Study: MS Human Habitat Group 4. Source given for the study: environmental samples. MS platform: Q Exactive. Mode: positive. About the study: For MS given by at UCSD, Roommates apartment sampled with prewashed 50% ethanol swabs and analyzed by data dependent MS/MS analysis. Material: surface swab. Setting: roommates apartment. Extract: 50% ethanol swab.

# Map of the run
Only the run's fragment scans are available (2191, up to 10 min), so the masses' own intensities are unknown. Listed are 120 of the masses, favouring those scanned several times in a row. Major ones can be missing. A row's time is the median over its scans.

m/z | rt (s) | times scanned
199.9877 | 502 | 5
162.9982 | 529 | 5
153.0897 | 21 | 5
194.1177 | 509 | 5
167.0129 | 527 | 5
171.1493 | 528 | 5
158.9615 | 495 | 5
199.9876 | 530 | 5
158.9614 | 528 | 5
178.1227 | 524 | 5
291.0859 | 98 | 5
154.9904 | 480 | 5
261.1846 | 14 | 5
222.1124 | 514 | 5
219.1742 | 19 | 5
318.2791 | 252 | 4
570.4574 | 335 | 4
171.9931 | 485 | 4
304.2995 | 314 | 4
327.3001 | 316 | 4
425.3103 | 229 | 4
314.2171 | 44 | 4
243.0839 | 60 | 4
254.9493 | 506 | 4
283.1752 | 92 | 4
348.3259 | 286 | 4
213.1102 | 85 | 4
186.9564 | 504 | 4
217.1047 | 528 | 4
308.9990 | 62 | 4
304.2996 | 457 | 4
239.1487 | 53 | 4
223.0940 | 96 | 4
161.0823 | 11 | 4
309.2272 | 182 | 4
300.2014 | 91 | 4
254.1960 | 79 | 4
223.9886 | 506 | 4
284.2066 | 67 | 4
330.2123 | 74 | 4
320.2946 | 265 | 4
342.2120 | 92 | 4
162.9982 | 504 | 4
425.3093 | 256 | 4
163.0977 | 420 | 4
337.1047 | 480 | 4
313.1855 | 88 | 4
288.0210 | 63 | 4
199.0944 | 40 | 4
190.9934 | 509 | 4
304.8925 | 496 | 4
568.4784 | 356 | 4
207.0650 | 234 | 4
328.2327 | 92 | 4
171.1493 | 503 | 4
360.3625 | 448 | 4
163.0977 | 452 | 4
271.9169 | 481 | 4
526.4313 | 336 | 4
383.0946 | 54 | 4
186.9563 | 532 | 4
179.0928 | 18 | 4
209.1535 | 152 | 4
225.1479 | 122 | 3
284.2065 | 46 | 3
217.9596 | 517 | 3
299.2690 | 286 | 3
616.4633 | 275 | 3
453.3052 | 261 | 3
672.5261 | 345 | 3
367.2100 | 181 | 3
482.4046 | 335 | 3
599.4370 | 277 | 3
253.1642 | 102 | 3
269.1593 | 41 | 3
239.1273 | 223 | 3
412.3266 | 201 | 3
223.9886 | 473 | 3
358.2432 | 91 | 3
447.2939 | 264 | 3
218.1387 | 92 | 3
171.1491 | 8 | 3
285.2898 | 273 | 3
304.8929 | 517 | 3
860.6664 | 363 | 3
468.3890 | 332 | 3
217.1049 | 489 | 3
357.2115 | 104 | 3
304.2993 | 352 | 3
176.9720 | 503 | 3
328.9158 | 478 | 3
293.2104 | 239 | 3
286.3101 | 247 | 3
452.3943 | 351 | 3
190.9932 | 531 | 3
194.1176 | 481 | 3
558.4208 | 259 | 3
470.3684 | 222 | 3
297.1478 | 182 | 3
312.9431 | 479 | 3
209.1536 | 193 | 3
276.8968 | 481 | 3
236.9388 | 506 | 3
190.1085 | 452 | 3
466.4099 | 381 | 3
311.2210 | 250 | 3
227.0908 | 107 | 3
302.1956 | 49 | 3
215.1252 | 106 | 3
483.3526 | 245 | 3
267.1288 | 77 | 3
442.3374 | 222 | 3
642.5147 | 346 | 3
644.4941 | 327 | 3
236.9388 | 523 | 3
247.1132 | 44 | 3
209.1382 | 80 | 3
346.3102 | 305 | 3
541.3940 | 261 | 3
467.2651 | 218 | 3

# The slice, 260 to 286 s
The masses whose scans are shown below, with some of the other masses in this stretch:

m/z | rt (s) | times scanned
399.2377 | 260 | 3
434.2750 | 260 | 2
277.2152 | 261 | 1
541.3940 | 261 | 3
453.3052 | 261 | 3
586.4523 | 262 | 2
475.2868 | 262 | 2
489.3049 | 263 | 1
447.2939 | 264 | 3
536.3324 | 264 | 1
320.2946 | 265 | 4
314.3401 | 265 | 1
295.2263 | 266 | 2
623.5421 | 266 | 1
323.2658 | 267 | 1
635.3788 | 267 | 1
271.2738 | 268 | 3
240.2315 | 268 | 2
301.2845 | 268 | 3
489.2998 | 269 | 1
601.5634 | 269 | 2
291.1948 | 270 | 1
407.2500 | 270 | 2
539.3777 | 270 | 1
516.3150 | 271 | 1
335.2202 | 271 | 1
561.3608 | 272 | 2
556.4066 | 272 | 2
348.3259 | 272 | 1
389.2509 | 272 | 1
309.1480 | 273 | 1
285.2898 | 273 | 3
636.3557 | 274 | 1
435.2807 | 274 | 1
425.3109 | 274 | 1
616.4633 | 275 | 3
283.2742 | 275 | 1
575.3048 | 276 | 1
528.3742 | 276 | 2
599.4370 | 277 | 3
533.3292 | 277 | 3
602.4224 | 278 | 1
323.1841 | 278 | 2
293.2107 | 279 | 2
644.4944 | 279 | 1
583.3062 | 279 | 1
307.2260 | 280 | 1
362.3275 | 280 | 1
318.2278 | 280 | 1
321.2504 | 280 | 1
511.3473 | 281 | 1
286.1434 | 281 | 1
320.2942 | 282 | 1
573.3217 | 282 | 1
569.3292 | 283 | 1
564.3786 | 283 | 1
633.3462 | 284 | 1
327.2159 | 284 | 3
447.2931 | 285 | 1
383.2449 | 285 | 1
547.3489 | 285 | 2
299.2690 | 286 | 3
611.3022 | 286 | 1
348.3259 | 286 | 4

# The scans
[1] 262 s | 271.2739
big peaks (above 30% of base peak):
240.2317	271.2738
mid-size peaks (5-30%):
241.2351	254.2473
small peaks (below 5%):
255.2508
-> [M+H]+ of C16H34N2O; a weak lead is N-[3-(methylamino)propyl]dodecanamide, CCCCCCCCCCCC(=O)NCCCNC or something close to it.
Peak formulas, by exact mass: m/z 240.2317 C15H30NO+ loss of CH5N; m/z 254.2473 C16H32NO+ loss of NH3; m/z 271.2738 precursor

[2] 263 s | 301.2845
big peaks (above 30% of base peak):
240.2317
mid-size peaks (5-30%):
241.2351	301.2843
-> Likely lauramidopropyl dimethylamine oxide, CCCCCCCCCCCC(=O)NCCC[N+](C)(C)[O-] or a close isomer (C17H36N2O2, [M+H]+).
Peak formulas, by exact mass: m/z 240.2317 C15H30NO+ loss of C2H7NO; m/z 301.2843 precursor

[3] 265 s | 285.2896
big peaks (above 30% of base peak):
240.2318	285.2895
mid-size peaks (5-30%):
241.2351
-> Likely N-[3-(Dimethylamino)propyl]dodecanamide, CCCCCCCCCCCC(=O)NCCCN(C)C or a close isomer (C17H36N2O, [M+H]+).
Peak formulas, by exact mass: m/z 240.2318 C15H30NO+ loss of C2H7N; m/z 285.2895 precursor

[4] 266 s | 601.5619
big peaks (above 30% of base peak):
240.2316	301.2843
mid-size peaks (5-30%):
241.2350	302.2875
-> Elutes with scan 2, and together they fit one molecule, C17H36N2O2, as [M+H]+ there and [2M+H]+ here. That would make the ion C34H73N4O4+.
Peak formulas, by exact mass: m/z 240.2316 C15H30NO+; m/z 301.2843 C17H37N2O2+

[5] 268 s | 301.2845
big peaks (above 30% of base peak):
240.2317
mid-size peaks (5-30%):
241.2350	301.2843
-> Likely lauramidopropyl dimethylamine oxide, CCCCCCCCCCCC(=O)NCCC[N+](C)(C)[O-] or a close isomer (C17H36N2O2, [M+H]+). Likely class: Fatty Acyls.
Peak formulas, by exact mass: m/z 240.2317 C15H30NO+ loss of C2H7NO; m/z 301.2843 precursor

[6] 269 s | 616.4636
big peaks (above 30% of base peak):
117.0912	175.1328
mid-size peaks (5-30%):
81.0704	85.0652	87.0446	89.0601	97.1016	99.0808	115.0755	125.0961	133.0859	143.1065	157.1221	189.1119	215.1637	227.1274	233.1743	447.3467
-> Likely PPG (10), CC(O)COC(C)COC(C)COC(C)COC(C)COC(C)COC(C)COC(C)COC(C)COC(C)CO or a close isomer (C30H62O11, [M+NH4]+).
Peak formulas, by exact mass: m/z 81.0704 C6H9+; m/z 85.0652 C5H9O+; m/z 87.0446 C4H7O2+; m/z 89.0601 C4H9O2+; m/z 97.1016 C7H13+; m/z 99.0808 C6H11O+; m/z 115.0755 C6H11O2+; m/z 117.0912 C6H13O2+; m/z 125.0961 C8H13O+; m/z 143.1065 C8H15O2+; m/z 157.1221 C9H17O2+; m/z 175.1328 C9H19O3+; m/z 189.1119 C9H17O4+; m/z 215.1637 C12H23O3+; m/z 227.1274 C12H19O4+; m/z 233.1743 C12H25O4+
Structure candidates for C30H62O11 [M+NH4]+, most likely first: PPG (10), CC(O)COC(C)COC(C)COC(C)COC(C)COC(C)COC(C)COC(C)COC(C)COC(C)CO, p=45%; CC(O)COC(C)COC(C)COC(C)COC(C)COCC(C)OCC(C)OCC(C)OCC(C)OCC(C)O, p=5%; not listed, p=50%

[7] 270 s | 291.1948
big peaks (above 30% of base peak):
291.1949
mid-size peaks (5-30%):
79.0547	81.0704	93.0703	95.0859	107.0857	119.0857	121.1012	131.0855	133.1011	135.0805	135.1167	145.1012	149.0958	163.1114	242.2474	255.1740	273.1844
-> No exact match. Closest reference: 6-Oxocativic acid, CC1=CC(=O)C2C(C)(C)CCCC2(C)C1CCC(C)CC(=O)O ([M+H]+ 321.2424), shifted by -30.0470 (-C2H6). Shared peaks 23, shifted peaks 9. Formula C18H26O3, [M+H]+. The formula is firmer than the structure.
Peak formulas, by exact mass: m/z 79.0547 C6H7+; m/z 81.0704 C6H9+; m/z 93.0703 C7H9+; m/z 95.0859 C7H11+; m/z 107.0857 C8H11+; m/z 119.0857 C9H11+; m/z 121.1012 C9H13+; m/z 131.0855 C10H11+; m/z 135.0805 C9H11O+; m/z 135.1167 C10H15+; m/z 145.1012 C11H13+; m/z 149.0958 C10H13O+; m/z 163.1114 C11H15O+; m/z 255.1740 C18H23O+ loss of 2 H2O; m/z 273.1844 C18H25O2+ loss of H2O; m/z 291.1949 precursor

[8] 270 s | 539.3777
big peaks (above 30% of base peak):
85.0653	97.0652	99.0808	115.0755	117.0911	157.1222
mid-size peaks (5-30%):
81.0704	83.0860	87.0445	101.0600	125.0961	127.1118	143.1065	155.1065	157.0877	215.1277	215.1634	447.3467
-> Tentative formulas, best first: C27H55O10+ 0.80. The first would be C27H54O10 as [M+H]+. Assuming C27H55O10+: fragments: 215.1634 C12H23O3+, 215.1277 C11H19O4+, 157.1222 C9H17O2+, 155.1065 C9H15O2+, 143.1065 C8H15O2+, 127.1118 C8H15O+, 125.0961 C8H13O+, 117.0911 C6H13O2+, 115.0755 C6H11O2+, 101.0600 C5H9O2+, 99.0808 C6H11O+, 97.0652 C6H9O+, 87.0445 C4H7O2+, 85.0653 C5H9O+, 83.0860 C6H11+, 81.0704 C6H9+.

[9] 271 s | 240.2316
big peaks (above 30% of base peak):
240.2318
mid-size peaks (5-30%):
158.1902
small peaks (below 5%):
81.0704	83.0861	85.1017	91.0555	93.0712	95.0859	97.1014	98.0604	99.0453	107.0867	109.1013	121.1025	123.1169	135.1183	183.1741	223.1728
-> Ion formula C15H30NO+; adduct and structure open.
Peak formulas, by exact mass: m/z 81.0704 C6H9+; m/z 83.0861 C6H11+; m/z 85.1017 C6H13+; m/z 95.0859 C7H11+; m/z 97.1014 C7H13+; m/z 98.0604 C5H8NO+; m/z 109.1013 C8H13+; m/z 123.1169 C9H15+; m/z 158.1902 C10H24N+ loss of C5H6O; m/z 183.1741 C12H23O+ loss of C3H7N; m/z 240.2318 precursor

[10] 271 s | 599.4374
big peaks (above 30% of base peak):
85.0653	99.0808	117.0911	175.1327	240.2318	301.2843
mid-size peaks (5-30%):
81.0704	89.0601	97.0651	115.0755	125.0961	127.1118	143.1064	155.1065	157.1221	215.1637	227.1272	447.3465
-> Comes out with scan 6, and the two masses fit one molecule, C30H62O11, as [M+NH4]+ there and [M+H]+ here. So this ion is probably C30H63O11+.
Peak formulas, by exact mass: m/z 81.0704 C6H9+; m/z 85.0653 C5H9O+; m/z 89.0601 C4H9O2+; m/z 97.0651 C6H9O+; m/z 99.0808 C6H11O+; m/z 115.0755 C6H11O2+; m/z 117.0911 C6H13O2+; m/z 125.0961 C8H13O+; m/z 127.1118 C8H15O+; m/z 143.1064 C8H15O2+; m/z 155.1065 C9H15O2+; m/z 157.1221 C9H17O2+; m/z 175.1327 C9H19O3+; m/z 215.1637 C12H23O3+; m/z 227.1272 C12H19O4+

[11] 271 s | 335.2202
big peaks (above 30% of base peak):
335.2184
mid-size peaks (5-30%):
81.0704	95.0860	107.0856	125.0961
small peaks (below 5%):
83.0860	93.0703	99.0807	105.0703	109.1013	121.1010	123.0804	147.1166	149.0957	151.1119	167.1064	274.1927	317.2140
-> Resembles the [M+H-H2O]+ spectrum of FA 18:3;O2 (m/z 293.2111); the precursor differs by +C2H2O. 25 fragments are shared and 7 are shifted. That gives C20H31O4+. The link is tentative.
Peak formulas, by exact mass: m/z 81.0704 C6H9+; m/z 83.0860 C6H11+; m/z 93.0703 C7H9+; m/z 95.0860 C7H11+; m/z 105.0703 C8H9+; m/z 107.0856 C8H11+; m/z 109.1013 C8H13+; m/z 121.1010 C9H13+; m/z 123.0804 C8H11O+; m/z 125.0961 C8H13O+; m/z 147.1166 C11H15+; m/z 149.0957 C10H13O+; m/z 151.1119 C10H15O+; m/z 167.1064 C10H15O2+; m/z 335.2184 precursor

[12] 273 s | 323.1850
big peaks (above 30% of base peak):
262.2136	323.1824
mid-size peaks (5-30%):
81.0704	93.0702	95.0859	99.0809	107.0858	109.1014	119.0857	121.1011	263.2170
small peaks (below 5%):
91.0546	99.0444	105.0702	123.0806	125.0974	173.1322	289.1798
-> By mass alone: 173.1322 C13H17+, 123.0806 C8H11O+, 121.1011 C9H13+, 119.0857 C9H11+, 109.1014 C8H13+, 107.0858 C8H11+, 105.0702 C8H9+, 99.0809 C6H11O+, 99.0444 C5H7O2+, 95.0859 C7H11+, 93.0702 C7H9+, 91.0546 C7H7+, 81.0704 C6H9+.

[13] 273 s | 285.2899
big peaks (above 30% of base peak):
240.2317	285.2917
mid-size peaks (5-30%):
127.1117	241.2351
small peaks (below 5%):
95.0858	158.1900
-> Likely N-[3-(Dimethylamino)propyl]dodecanamide, CCCCCCCCCCCC(=O)NCCCN(C)C or a close isomer (C17H36N2O, [M+H]+).
Peak formulas, by exact mass: m/z 127.1117 C8H15O+; m/z 158.1900 C10H24N+; m/z 240.2317 C15H30NO+ loss of C2H7N; m/z 285.2917 precursor

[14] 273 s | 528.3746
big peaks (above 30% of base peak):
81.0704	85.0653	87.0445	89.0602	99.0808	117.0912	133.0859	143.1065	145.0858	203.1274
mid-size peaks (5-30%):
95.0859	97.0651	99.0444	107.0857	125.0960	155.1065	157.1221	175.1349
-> By mass alone: 117.0912 C6H13O2+, 107.0857 C8H11+, 99.0808 C6H11O+, 99.0444 C5H7O2+, 97.0651 C6H9O+, 95.0859 C7H11+, 89.0602 C4H9O2+, 87.0445 C4H7O2+, 85.0653 C5H9O+, 81.0704 C6H9+. Tentative formulas, best first: C25H54NO10+ 0.31.

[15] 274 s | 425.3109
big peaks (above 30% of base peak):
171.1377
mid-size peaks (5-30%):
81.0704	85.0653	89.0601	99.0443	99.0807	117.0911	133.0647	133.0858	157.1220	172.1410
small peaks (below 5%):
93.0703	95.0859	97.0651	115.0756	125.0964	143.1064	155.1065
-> Ion C21H45O8+, likely [M+H]+ of C21H44O8; structure open. A better scan would help confirm this.
Peak formulas, by exact mass: m/z 81.0704 C6H9+; m/z 85.0653 C5H9O+; m/z 89.0601 C4H9O2+; m/z 93.0703 C7H9+; m/z 95.0859 C7H11+; m/z 97.0651 C6H9O+; m/z 99.0443 C5H7O2+; m/z 99.0807 C6H11O+; m/z 115.0756 C6H11O2+; m/z 117.0911 C6H13O2+; m/z 125.0964 C8H13O+; m/z 133.0647 C9H9O+; m/z 143.1064 C8H15O2+; m/z 155.1065 C9H15O2+; m/z 157.1220 C9H17O2+; m/z 171.1377 C10H19O2+

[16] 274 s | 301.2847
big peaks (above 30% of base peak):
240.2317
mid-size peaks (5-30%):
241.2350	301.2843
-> Likely lauramidopropyl dimethylamine oxide, CCCCCCCCCCCC(=O)NCCC[N+](C)(C)[O-] or a close isomer (C17H36N2O2, [M+H]+). Likely class: Fatty Acyls.
Peak formulas, by exact mass: m/z 240.2317 C15H30NO+ loss of C2H7NO; m/z 301.2843 precursor

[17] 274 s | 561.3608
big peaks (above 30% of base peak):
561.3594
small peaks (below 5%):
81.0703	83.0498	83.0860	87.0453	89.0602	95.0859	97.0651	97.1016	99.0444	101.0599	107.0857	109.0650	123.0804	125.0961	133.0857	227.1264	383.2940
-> By mass alone: 109.0650 C7H9O+, 107.0857 C8H11+, 101.0599 C5H9O2+, 99.0444 C5H7O2+, 97.1016 C7H13+, 97.0651 C6H9O+, 95.0859 C7H11+, 89.0602 C4H9O2+, 83.0860 C6H11+, 83.0498 C5H7O+, 81.0703 C6H9+.

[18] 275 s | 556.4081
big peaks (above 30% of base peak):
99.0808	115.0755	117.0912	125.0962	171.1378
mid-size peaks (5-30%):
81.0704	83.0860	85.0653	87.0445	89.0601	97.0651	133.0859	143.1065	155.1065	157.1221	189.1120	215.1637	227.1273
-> By mass alone: 125.0962 C8H13O+, 117.0912 C6H13O2+, 115.0755 C6H11O2+, 99.0808 C6H11O+, 97.0651 C6H9O+, 89.0601 C4H9O2+, 87.0445 C4H7O2+, 85.0653 C5H9O+, 83.0860 C6H11+, 81.0704 C6H9+.

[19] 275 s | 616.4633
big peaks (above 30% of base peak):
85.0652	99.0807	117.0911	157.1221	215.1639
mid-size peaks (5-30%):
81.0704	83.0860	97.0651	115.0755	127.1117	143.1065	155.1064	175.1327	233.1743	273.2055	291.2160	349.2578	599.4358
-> [M+NH4]+ of C30H62O11; a weak lead is PPG (10), CC(O)COC(C)COC(C)COC(C)COC(C)COC(C)COC(C)COC(C)COC(C)COC(C)CO or something close to it.
Peak formulas, by exact mass: m/z 81.0704 C6H9+; m/z 83.0860 C6H11+; m/z 85.0652 C5H9O+; m/z 97.0651 C6H9O+; m/z 99.0807 C6H11O+; m/z 115.0755 C6H11O2+; m/z 117.0911 C6H13O2+; m/z 127.1117 C8H15O+; m/z 143.1065 C8H15O2+; m/z 155.1064 C9H15O2+; m/z 157.1221 C9H17O2+; m/z 175.1327 C9H19O3+; m/z 215.1639 C12H23O3+; m/z 233.1743 C12H25O4+; m/z 273.2055 C15H29O4+; m/z 291.2160 C15H31O5+; m/z 599.4358 C30H63O11+ loss of NH3

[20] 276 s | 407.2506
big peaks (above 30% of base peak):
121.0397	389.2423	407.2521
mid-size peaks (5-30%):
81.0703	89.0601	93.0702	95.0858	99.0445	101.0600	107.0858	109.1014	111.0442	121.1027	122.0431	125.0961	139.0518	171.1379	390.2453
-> Neutral losses: H2O to 389.2423. By mass alone: 111.0442 C6H7O2+, 109.1014 C8H13+, 107.0858 C8H11+, 101.0600 C5H9O2+, 99.0445 C5H7O2+, 95.0858 C7H11+, 93.0702 C7H9+, 89.0601 C4H9O2+, 81.0703 C6H9+. Tentative formulas, best first: C20H36N2NaO5+ 0.09.

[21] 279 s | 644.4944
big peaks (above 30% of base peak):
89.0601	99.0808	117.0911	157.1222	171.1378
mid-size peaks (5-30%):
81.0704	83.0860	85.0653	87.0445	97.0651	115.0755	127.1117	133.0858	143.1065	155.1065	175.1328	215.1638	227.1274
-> Ion C32H70NO11+, likely [M+NH4]+ of C32H66O11; structure open. Likely class: Organooxygen compounds.
Peak formulas, by exact mass: m/z 81.0704 C6H9+; m/z 83.0860 C6H11+; m/z 85.0653 C5H9O+; m/z 87.0445 C4H7O2+; m/z 89.0601 C4H9O2+; m/z 97.0651 C6H9O+; m/z 99.0808 C6H11O+; m/z 115.0755 C6H11O2+; m/z 117.0911 C6H13O2+; m/z 127.1117 C8H15O+; m/z 143.1065 C8H15O2+; m/z 155.1065 C9H15O2+; m/z 157.1222 C9H17O2+; m/z 171.1378 C10H19O2+; m/z 175.1328 C9H19O3+; m/z 215.1638 C12H23O3+; m/z 227.1274 C12H19O4+

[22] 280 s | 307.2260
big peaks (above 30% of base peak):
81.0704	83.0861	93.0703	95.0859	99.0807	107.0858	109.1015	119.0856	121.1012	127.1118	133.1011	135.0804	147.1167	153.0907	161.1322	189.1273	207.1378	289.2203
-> Ion C19H31O3+, likely [M+H]+ of C19H30O3; structure open.
Peak formulas, by exact mass: m/z 81.0704 C6H9+; m/z 83.0861 C6H11+; m/z 93.0703 C7H9+; m/z 95.0859 C7H11+; m/z 99.0807 C6H11O+; m/z 107.0858 C8H11+; m/z 109.1015 C8H13+; m/z 119.0856 C9H11+; m/z 121.1012 C9H13+; m/z 127.1118 C8H15O+; m/z 135.0804 C9H11O+; m/z 147.1167 C11H15+; m/z 153.0907 C9H13O2+; m/z 161.1322 C12H17+; m/z 189.1273 C13H17O+; m/z 207.1378 C13H19O2+

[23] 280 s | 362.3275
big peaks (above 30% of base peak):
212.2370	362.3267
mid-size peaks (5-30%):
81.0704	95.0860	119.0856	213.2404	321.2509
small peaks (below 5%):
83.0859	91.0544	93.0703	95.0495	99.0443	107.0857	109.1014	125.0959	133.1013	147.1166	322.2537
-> By mass alone: 119.0856 C9H11+, 95.0860 C7H11+, 81.0704 C6H9+. Tentative formulas, best first: C20H44NO4+ 0.30.

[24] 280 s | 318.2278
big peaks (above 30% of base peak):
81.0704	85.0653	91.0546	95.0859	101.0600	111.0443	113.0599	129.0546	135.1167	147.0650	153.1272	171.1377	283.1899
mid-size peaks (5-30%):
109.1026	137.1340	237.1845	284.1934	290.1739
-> Ion C16H32NO5+, likely [M+NH4]+ of C16H28O5; structure open.
Peak formulas, by exact mass: m/z 81.0704 C6H9+; m/z 85.0653 C5H9O+; m/z 91.0546 C7H7+; m/z 95.0859 C7H11+; m/z 101.0600 C5H9O2+; m/z 111.0443 C6H7O2+; m/z 113.0599 C6H9O2+; m/z 129.0546 C6H9O3+; m/z 135.1167 C10H15+; m/z 147.0650 C6H11O4+; m/z 153.1272 C10H17O+; m/z 171.1377 C10H19O2+; m/z 237.1845 C15H25O2+; m/z 283.1899 C16H27O4+ loss of H2O + NH3

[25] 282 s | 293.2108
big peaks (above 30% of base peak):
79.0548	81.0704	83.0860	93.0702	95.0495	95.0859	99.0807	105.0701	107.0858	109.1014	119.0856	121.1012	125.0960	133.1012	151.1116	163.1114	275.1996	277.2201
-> By mass alone: 121.1012 C9H13+, 119.0856 C9H11+, 109.1014 C8H13+, 107.0858 C8H11+, 105.0701 C8H9+, 99.0807 C6H11O+, 95.0859 C7H11+, 95.0495 C6H7O+, 93.0702 C7H9+, 83.0860 C6H11+, 81.0704 C6H9+, 79.0548 C6H7+.

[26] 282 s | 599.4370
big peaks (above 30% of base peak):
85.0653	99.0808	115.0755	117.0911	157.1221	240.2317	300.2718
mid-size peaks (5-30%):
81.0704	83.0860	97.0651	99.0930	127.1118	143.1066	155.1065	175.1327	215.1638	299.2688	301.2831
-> This mass peaks at the same time as that of scan 6, and together they fit one molecule, C30H62O11, as [M+NH4]+ there and [M+H]+ here. Likely PPG (10), CC(O)COC(C)COC(C)COC(C)COC(C)COC(C)COC(C)COC(C)COC(C)COC(C)CO or a close isomer (C30H62O11, [M+H]+). Likely class: Organooxygen compounds.
Peak formulas, by exact mass: m/z 81.0704 C6H9+; m/z 83.0860 C6H11+; m/z 85.0653 C5H9O+; m/z 97.0651 C6H9O+; m/z 99.0808 C6H11O+; m/z 115.0755 C6H11O2+; m/z 117.0911 C6H13O2+; m/z 127.1118 C8H15O+; m/z 143.1066 C8H15O2+; m/z 155.1065 C9H15O2+; m/z 157.1221 C9H17O2+; m/z 175.1327 C9H19O3+; m/z 215.1638 C12H23O3+
Structure candidates for C30H62O11 [M+H]+, most likely first: PPG (10), CC(O)COC(C)COC(C)COC(C)COC(C)COC(C)COC(C)COC(C)COC(C)COC(C)CO, p=17%; not listed, p=83%

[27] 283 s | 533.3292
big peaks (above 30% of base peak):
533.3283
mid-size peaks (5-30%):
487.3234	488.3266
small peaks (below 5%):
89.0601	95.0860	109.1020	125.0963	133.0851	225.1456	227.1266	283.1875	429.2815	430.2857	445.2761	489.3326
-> Neutral losses: CH2O2 to 487.3234. By mass alone: 89.0601 C4H9O2+.

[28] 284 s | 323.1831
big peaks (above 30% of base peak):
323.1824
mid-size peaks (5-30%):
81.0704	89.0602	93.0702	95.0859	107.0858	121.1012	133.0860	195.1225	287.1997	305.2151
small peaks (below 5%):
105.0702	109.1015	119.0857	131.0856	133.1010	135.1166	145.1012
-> Appears at about the same time as scan 24, and together they fit one molecule, C16H28O5, as [M+NH4]+ there and [M+Na]+ here. The ion is then C16H28NaO5+.
Peak formulas, by exact mass: m/z 81.0704 C6H9+; m/z 89.0602 C4H9O2+; m/z 93.0702 C7H9+; m/z 95.0859 C7H11+; m/z 105.0702 C8H9+; m/z 107.0858 C8H11+; m/z 109.1015 C8H13+; m/z 119.0857 C9H11+; m/z 121.1012 C9H13+; m/z 131.0856 C10H11+; m/z 135.1166 C10H15+; m/z 145.1012 C11H13+; m/z 195.1225 C8H19O5+; m/z 323.1824 precursor

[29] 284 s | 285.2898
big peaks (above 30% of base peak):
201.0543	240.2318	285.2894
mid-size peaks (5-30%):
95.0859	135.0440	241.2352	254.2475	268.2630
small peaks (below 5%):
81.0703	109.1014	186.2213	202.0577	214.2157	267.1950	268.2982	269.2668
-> Likely N-[3-(Dimethylamino)propyl]dodecanamide, CCCCCCCCCCCC(=O)NCCCN(C)C or a close isomer (C17H36N2O, [M+H]+).
Peak formulas, by exact mass: m/z 81.0703 C6H9+; m/z 95.0859 C7H11+; m/z 109.1014 C8H13+; m/z 240.2318 C15H30NO+ loss of C2H7N; m/z 254.2475 C16H32NO+ loss of CH5N; m/z 268.2630 C17H34NO+ loss of NH3; m/z 285.2894 precursor

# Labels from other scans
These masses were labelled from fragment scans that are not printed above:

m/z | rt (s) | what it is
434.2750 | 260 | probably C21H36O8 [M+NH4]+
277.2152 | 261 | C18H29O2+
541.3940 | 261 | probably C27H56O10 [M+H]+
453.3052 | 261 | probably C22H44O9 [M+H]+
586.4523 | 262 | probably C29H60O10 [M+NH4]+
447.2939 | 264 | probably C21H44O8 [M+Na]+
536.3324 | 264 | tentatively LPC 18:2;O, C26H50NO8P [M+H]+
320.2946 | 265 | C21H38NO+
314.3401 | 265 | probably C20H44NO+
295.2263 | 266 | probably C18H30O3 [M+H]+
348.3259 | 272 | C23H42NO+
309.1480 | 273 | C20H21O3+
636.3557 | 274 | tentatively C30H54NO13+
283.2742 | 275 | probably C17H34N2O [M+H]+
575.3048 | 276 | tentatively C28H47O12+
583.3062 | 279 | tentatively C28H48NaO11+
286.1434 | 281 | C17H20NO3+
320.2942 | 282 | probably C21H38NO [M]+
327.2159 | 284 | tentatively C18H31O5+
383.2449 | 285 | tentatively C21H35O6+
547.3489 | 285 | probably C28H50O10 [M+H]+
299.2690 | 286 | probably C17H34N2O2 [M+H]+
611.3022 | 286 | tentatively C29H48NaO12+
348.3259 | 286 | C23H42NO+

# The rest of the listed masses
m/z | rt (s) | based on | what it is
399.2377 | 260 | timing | probably [M+H-H2O]+ of the molecule that gives 434.2750 (C21H36O8)
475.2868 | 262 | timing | probably [M+Na]+ of the molecule that gives 453.3052 (C22H44O9)
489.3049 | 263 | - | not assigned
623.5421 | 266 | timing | probably [2M+Na]+ of the molecule that gives 301.2845 (likely lauramidopropyl dimethylamine oxide or an isomer), usually a lab contaminant
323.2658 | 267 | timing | probably [M+Na]+ of the molecule that gives 301.2845 (likely lauramidopropyl dimethylamine oxide or an isomer), usually a lab contaminant
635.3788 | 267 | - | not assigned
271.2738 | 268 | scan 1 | tentatively N-[3-(methylamino)propyl]dodecanamide or an isomer, C16H34N2O [M+H]+, usually a lab contaminant
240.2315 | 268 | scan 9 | C15H30NO+
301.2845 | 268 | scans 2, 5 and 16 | likely lauramidopropyl dimethylamine oxide or an isomer, C17H36N2O2 [M+H]+, usually a lab contaminant
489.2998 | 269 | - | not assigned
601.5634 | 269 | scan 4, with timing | probably [2M+H]+ of the molecule that gives 301.2845 (likely lauramidopropyl dimethylamine oxide or an isomer), usually a lab contaminant
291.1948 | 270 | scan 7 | probably C18H26O3 [M+H]+
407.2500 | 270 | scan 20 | not assigned
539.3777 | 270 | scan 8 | not assigned
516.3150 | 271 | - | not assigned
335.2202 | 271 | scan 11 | C20H31O4+
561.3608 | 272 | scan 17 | not assigned
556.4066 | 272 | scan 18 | not assigned
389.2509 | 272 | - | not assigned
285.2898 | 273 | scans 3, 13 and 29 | likely N-[3-(Dimethylamino)propyl]dodecanamide or an isomer, C17H36N2O [M+H]+, usually a lab contaminant
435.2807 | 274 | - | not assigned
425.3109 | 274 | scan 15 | probably C21H44O8 [M+H]+
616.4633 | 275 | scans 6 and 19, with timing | probably [M+NH4]+ of the molecule that gives 599.4370 (likely PPG (10) or an isomer), usually a lab contaminant
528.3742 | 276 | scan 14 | not assigned
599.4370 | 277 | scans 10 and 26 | likely PPG (10) or an isomer, C30H62O11 [M+H]+, usually a lab contaminant
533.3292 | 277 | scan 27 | not assigned
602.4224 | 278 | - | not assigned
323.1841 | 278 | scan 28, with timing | probably [M+Na]+ of the molecule that gives 318.2278 (C16H28O5)
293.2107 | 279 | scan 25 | not assigned
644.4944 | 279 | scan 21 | probably C32H66O11 [M+NH4]+
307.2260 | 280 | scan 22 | probably C19H30O3 [M+H]+
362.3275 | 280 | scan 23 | not assigned
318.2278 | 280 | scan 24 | probably C16H28O5 [M+NH4]+
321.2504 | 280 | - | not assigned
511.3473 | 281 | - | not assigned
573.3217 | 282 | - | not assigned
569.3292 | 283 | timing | probably [M+Na]+ of the molecule that gives 547.3489 (C28H50O10)
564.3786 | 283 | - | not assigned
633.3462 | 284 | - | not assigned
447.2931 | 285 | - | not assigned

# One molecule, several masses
- At 260 s, 2 masses probably come from one molecule, C21H36O8: 434.2750 [M+NH4]+ and 399.2377 [M+H-H2O]+.
- At 261 s, 2 masses probably come from one molecule, C22H44O9: 453.3052 [M+H]+ and 475.2868 [M+Na]+.
- At 268 s, 4 masses probably come from one molecule, likely lauramidopropyl dimethylamine oxide or an isomer (C17H36N2O2), usually a lab contaminant: 301.2845 [M+H]+, 323.2658 [M+Na]+, 601.5634 [2M+H]+ and 623.5421 [2M+Na]+.
- At 277 s, 2 masses probably come from one molecule, likely PPG (10) or an isomer (C30H62O11), usually a lab contaminant: 599.4370 [M+H]+ and 616.4633 [M+NH4]+.
- At 280 s, 2 masses probably come from one molecule, C16H28O5: 318.2278 [M+NH4]+ and 323.1841 [M+Na]+.
- At 285 s, 2 masses probably come from one molecule, C28H50O10: 547.3489 [M+H]+ and 569.3292 [M+Na]+.